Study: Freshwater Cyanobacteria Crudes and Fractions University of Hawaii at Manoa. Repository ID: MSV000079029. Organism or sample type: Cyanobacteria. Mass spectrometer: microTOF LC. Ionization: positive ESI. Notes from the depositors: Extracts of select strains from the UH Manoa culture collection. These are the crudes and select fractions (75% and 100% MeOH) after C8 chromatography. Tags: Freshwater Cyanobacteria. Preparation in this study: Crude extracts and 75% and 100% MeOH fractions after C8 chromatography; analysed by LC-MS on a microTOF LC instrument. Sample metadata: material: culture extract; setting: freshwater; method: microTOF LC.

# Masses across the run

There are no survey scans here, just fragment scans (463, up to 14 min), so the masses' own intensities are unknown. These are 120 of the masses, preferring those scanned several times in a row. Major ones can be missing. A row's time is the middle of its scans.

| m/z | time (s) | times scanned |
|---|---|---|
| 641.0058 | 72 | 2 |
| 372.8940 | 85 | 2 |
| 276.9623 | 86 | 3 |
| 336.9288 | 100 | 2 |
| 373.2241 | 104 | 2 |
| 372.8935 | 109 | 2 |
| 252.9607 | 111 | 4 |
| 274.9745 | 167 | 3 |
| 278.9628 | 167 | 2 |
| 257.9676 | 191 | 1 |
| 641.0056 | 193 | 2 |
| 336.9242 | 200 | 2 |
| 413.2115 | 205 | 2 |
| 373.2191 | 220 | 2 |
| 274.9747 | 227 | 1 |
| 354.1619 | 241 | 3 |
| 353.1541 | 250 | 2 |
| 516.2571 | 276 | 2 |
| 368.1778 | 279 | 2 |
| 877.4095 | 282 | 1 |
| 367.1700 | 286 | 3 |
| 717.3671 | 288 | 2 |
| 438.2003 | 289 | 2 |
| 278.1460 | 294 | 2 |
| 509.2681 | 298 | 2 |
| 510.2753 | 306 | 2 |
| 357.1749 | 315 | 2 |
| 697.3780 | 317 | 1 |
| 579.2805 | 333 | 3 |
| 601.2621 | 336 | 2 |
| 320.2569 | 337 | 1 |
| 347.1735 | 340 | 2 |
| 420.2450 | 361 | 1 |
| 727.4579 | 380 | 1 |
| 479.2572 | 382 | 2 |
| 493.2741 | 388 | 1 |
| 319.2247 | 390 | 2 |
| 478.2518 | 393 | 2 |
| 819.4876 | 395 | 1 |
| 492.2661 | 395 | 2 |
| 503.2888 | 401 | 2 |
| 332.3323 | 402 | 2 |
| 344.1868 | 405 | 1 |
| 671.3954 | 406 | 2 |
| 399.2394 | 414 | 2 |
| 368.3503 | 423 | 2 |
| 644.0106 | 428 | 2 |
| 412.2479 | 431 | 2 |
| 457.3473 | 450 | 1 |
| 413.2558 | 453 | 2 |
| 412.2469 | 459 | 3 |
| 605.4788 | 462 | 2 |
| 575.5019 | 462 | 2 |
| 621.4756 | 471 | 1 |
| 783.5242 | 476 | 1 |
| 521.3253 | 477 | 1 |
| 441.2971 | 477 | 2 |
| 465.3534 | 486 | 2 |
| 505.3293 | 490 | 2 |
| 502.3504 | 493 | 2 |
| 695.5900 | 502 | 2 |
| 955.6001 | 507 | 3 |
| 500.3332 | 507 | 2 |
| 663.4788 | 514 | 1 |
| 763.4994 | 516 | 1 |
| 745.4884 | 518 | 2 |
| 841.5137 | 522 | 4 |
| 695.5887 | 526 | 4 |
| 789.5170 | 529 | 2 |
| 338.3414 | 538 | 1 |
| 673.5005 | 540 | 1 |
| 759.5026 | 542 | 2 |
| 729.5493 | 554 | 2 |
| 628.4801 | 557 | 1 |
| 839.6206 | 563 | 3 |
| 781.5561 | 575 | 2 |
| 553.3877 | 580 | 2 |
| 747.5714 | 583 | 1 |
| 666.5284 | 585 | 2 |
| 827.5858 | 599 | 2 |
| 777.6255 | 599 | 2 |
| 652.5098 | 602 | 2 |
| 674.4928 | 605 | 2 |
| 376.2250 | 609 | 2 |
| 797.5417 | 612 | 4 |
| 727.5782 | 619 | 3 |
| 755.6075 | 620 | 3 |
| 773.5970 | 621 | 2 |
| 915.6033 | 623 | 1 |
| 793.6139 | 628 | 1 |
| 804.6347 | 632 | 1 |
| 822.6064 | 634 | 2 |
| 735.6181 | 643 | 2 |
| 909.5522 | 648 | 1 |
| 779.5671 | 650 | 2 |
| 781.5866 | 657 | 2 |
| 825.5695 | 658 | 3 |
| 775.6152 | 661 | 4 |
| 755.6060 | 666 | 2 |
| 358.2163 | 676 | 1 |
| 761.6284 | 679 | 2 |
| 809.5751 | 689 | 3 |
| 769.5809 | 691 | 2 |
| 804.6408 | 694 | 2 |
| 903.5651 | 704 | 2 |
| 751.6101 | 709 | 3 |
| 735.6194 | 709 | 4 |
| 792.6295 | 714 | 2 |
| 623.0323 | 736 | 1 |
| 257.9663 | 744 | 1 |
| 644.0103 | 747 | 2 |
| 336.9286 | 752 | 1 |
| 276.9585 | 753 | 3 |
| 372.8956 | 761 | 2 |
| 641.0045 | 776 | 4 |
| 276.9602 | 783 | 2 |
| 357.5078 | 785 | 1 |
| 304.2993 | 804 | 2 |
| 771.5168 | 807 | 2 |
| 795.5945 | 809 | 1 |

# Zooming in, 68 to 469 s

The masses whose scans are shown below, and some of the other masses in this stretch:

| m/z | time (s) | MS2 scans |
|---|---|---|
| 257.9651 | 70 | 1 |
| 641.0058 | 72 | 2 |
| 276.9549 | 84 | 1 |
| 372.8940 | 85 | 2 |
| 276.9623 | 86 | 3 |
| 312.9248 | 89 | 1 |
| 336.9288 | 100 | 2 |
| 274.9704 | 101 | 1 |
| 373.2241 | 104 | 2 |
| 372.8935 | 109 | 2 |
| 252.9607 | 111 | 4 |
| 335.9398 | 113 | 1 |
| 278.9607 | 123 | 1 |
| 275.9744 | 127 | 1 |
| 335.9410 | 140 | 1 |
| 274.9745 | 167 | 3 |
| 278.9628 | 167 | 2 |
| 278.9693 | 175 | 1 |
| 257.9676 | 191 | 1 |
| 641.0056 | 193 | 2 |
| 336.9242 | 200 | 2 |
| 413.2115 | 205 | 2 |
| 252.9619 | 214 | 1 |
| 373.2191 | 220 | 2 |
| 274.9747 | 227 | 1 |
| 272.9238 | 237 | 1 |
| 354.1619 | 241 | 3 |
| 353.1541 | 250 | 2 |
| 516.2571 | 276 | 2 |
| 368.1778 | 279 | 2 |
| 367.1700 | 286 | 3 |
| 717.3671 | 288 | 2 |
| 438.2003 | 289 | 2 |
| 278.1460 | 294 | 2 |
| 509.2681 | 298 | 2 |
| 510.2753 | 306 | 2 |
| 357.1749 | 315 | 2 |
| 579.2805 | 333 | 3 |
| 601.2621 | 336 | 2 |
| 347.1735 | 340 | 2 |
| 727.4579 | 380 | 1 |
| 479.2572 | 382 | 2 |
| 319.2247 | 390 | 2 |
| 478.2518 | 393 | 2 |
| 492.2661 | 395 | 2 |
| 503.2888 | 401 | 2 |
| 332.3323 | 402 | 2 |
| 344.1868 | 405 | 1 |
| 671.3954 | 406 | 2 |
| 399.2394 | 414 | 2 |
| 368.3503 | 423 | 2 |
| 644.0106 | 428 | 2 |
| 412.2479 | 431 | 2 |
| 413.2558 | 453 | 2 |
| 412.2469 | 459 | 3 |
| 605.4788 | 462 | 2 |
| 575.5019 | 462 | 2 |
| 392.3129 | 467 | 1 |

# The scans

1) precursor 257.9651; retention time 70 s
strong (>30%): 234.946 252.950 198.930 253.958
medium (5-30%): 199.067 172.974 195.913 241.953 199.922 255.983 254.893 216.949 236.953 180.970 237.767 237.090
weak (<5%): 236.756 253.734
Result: Reads as inorganic or metal-containing ion.

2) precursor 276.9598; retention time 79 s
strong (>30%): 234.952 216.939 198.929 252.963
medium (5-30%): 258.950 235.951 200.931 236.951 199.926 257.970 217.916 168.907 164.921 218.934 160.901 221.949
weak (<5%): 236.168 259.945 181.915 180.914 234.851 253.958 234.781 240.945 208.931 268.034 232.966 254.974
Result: Reads as inorganic or metal-containing ion.

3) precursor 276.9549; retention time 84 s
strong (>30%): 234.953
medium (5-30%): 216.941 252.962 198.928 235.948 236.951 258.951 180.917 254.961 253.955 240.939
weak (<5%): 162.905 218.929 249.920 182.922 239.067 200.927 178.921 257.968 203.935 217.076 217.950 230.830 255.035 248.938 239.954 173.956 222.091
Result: Reads as inorganic or metal-containing ion.

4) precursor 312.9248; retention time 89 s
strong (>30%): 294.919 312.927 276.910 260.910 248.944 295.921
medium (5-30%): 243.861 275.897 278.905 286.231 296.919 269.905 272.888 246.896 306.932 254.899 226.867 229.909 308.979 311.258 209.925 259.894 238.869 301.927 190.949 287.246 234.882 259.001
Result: Reads as inorganic or metal-containing ion.

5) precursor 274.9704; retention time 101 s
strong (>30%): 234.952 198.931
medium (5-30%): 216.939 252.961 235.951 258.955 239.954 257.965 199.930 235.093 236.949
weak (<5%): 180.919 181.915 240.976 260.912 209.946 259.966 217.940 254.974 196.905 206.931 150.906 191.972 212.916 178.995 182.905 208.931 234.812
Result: Reads as inorganic or metal-containing ion.

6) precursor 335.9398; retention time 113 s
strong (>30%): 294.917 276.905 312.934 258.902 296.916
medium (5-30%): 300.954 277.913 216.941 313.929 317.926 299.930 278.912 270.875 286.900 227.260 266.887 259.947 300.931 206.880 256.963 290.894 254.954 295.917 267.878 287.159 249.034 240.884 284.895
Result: Reads as inorganic or metal-containing ion.

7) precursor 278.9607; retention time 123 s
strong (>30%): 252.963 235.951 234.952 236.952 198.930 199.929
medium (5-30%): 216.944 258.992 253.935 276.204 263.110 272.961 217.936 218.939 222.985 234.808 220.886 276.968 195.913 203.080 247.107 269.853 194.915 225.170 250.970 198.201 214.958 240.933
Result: Reads as inorganic or metal-containing ion.

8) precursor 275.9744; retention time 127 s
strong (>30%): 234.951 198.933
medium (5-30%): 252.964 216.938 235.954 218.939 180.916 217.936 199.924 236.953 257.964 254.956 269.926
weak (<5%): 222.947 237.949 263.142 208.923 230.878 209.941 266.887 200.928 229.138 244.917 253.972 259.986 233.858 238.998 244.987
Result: Reads as inorganic or metal-containing ion.

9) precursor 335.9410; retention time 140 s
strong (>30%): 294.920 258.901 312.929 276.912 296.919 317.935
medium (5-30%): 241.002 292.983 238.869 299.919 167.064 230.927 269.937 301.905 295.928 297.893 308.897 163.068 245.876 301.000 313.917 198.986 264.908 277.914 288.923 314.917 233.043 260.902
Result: Reads as inorganic or metal-containing ion.

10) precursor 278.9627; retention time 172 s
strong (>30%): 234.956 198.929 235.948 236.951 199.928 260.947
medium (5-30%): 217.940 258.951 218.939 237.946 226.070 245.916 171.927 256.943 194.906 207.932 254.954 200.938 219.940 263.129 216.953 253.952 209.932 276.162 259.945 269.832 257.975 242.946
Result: Reads as inorganic or metal-containing ion.

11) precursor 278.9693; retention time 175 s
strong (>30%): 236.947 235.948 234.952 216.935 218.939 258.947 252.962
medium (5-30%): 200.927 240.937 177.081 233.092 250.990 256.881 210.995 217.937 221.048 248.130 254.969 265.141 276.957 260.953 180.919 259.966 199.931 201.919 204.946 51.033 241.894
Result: Reads as inorganic or metal-containing ion.

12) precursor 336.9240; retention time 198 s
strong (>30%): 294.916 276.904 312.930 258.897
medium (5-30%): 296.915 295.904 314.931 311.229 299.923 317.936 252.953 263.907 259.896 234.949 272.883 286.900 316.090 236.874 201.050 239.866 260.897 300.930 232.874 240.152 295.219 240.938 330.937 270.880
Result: Reads as inorganic or metal-containing ion.

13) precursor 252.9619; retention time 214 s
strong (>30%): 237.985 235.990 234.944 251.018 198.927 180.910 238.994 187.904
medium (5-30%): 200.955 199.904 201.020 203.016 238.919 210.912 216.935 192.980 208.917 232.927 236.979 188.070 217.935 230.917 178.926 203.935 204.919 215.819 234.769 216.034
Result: Reads as inorganic or metal-containing ion.

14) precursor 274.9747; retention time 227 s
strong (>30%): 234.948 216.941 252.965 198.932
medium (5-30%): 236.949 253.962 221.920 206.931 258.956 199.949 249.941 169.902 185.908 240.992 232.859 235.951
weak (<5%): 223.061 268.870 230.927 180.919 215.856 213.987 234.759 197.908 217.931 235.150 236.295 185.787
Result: Reads as inorganic or metal-containing ion.

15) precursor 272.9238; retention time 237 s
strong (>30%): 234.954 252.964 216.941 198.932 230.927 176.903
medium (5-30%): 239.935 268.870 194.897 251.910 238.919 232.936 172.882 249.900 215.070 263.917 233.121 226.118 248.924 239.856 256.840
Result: Reads as inorganic or metal-containing ion.

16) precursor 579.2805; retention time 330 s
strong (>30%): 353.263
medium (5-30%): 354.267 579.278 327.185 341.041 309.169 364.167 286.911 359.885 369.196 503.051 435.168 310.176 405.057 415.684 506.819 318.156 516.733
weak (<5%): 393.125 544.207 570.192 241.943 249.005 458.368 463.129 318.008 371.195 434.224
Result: Composition C25H48NaO11S+; not identified further. A better scan would help confirm this.

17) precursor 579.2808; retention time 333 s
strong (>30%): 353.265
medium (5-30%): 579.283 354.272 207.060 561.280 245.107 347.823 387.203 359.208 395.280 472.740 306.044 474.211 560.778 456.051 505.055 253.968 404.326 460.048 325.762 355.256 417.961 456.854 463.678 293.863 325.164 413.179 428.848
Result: Tentatively the lipid SQMG 16:0 (C25H48O11S, [M+Na]+). A better scan would help confirm this.
Peaks: 353.265 C19H38NaO4+; 395.280 C23H39O5+; 579.283 C25H48NaO11S+ precursor

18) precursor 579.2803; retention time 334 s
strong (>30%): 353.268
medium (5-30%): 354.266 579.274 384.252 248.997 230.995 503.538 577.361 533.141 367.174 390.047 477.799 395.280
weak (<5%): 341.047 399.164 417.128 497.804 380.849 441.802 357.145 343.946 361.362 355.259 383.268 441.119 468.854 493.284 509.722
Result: Probably SQMG 16:0, C25H48O11S, as [M+Na]+.
Peaks: 353.268 C21H37O4+; 395.280 C23H39O5+; 579.274 C25H48NaO11S+ precursor

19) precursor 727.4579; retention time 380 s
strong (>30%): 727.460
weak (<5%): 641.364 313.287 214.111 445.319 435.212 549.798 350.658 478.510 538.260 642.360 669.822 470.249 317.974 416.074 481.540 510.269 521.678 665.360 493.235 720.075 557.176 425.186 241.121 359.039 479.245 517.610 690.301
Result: Tentative composition C39H67O12+. A better scan would help confirm this.

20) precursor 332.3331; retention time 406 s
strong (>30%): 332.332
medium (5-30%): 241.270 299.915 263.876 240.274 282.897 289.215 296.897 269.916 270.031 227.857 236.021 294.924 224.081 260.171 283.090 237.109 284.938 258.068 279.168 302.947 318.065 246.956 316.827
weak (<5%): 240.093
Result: Tentative composition C23H42N+. A better scan would help confirm this. Some main peaks are unassigned, so the spectrum may be mixed.

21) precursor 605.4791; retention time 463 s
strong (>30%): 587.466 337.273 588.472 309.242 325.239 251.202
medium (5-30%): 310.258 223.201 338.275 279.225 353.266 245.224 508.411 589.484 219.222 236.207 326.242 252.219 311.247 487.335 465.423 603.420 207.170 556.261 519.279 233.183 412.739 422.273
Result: Tentative composition C37H65O6+. A better scan would help confirm this.

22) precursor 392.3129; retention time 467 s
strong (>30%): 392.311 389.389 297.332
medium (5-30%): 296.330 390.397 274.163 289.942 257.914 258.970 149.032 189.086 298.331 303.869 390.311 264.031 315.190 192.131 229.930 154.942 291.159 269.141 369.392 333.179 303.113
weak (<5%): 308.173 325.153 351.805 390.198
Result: Tentative composition C22H43NNaO3+. This ion alone may not settle the call. Some main peaks are unassigned, so the spectrum may be mixed.

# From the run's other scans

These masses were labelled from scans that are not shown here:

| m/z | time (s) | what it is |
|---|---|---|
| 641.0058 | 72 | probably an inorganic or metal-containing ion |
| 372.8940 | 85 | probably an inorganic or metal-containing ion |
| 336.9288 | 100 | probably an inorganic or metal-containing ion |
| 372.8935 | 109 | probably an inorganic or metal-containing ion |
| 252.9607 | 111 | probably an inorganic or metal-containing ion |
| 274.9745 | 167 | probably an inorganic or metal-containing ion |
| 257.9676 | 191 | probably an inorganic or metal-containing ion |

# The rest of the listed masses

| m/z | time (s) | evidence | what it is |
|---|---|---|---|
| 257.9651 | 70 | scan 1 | probably an inorganic or metal-containing ion |
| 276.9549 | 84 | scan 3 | probably an inorganic or metal-containing ion |
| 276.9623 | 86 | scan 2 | probably an inorganic or metal-containing ion |
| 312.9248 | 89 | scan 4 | probably an inorganic or metal-containing ion |
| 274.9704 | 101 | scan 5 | probably an inorganic or metal-containing ion |
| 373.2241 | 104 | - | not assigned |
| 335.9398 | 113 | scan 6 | probably an inorganic or metal-containing ion |
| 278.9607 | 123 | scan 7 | probably an inorganic or metal-containing ion |
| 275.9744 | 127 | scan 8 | probably an inorganic or metal-containing ion |
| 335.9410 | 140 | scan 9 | probably an inorganic or metal-containing ion |
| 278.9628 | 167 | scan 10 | probably an inorganic or metal-containing ion |
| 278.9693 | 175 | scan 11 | probably an inorganic or metal-containing ion |
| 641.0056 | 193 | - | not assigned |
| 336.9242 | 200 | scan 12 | probably an inorganic or metal-containing ion |
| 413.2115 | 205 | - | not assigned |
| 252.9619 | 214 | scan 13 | probably an inorganic or metal-containing ion |
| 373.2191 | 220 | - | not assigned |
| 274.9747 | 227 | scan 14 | probably an inorganic or metal-containing ion |
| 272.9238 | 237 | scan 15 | probably an inorganic or metal-containing ion |
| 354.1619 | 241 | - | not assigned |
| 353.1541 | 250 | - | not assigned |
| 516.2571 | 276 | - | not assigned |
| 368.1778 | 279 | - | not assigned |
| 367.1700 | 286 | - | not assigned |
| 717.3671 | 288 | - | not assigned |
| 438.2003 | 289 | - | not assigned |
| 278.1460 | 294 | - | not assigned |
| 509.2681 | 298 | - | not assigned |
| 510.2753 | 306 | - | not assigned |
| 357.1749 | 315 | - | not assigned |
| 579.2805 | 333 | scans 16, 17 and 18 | likely SQMG 16:0, C25H48O11S [M+Na]+ |
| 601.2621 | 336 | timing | probably [M+2Na-H]+ of the molecule that gives 579.2805 (likely SQMG 16:0) |
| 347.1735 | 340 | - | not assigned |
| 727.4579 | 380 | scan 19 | tentatively C39H67O12+ |
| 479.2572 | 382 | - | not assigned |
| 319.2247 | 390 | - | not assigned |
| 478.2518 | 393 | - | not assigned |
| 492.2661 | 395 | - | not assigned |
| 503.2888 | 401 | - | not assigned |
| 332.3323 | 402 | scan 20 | tentatively C23H42N+ (the spectrum may be mixed) |
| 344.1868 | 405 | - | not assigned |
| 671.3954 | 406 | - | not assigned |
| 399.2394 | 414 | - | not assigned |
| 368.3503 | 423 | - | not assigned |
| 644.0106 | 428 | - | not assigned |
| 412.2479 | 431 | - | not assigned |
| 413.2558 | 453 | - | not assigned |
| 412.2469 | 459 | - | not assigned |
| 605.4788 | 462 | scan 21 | tentatively C37H65O6+ |
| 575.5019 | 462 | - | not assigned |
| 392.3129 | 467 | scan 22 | tentatively C22H43NNaO3+ (the spectrum may be mixed) |

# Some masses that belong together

- At 333 s, 2 masses probably come from one molecule, likely SQMG 16:0 (C25H48O11S): 579.2805 [M+Na]+ and 601.2621 [M+2Na-H]+.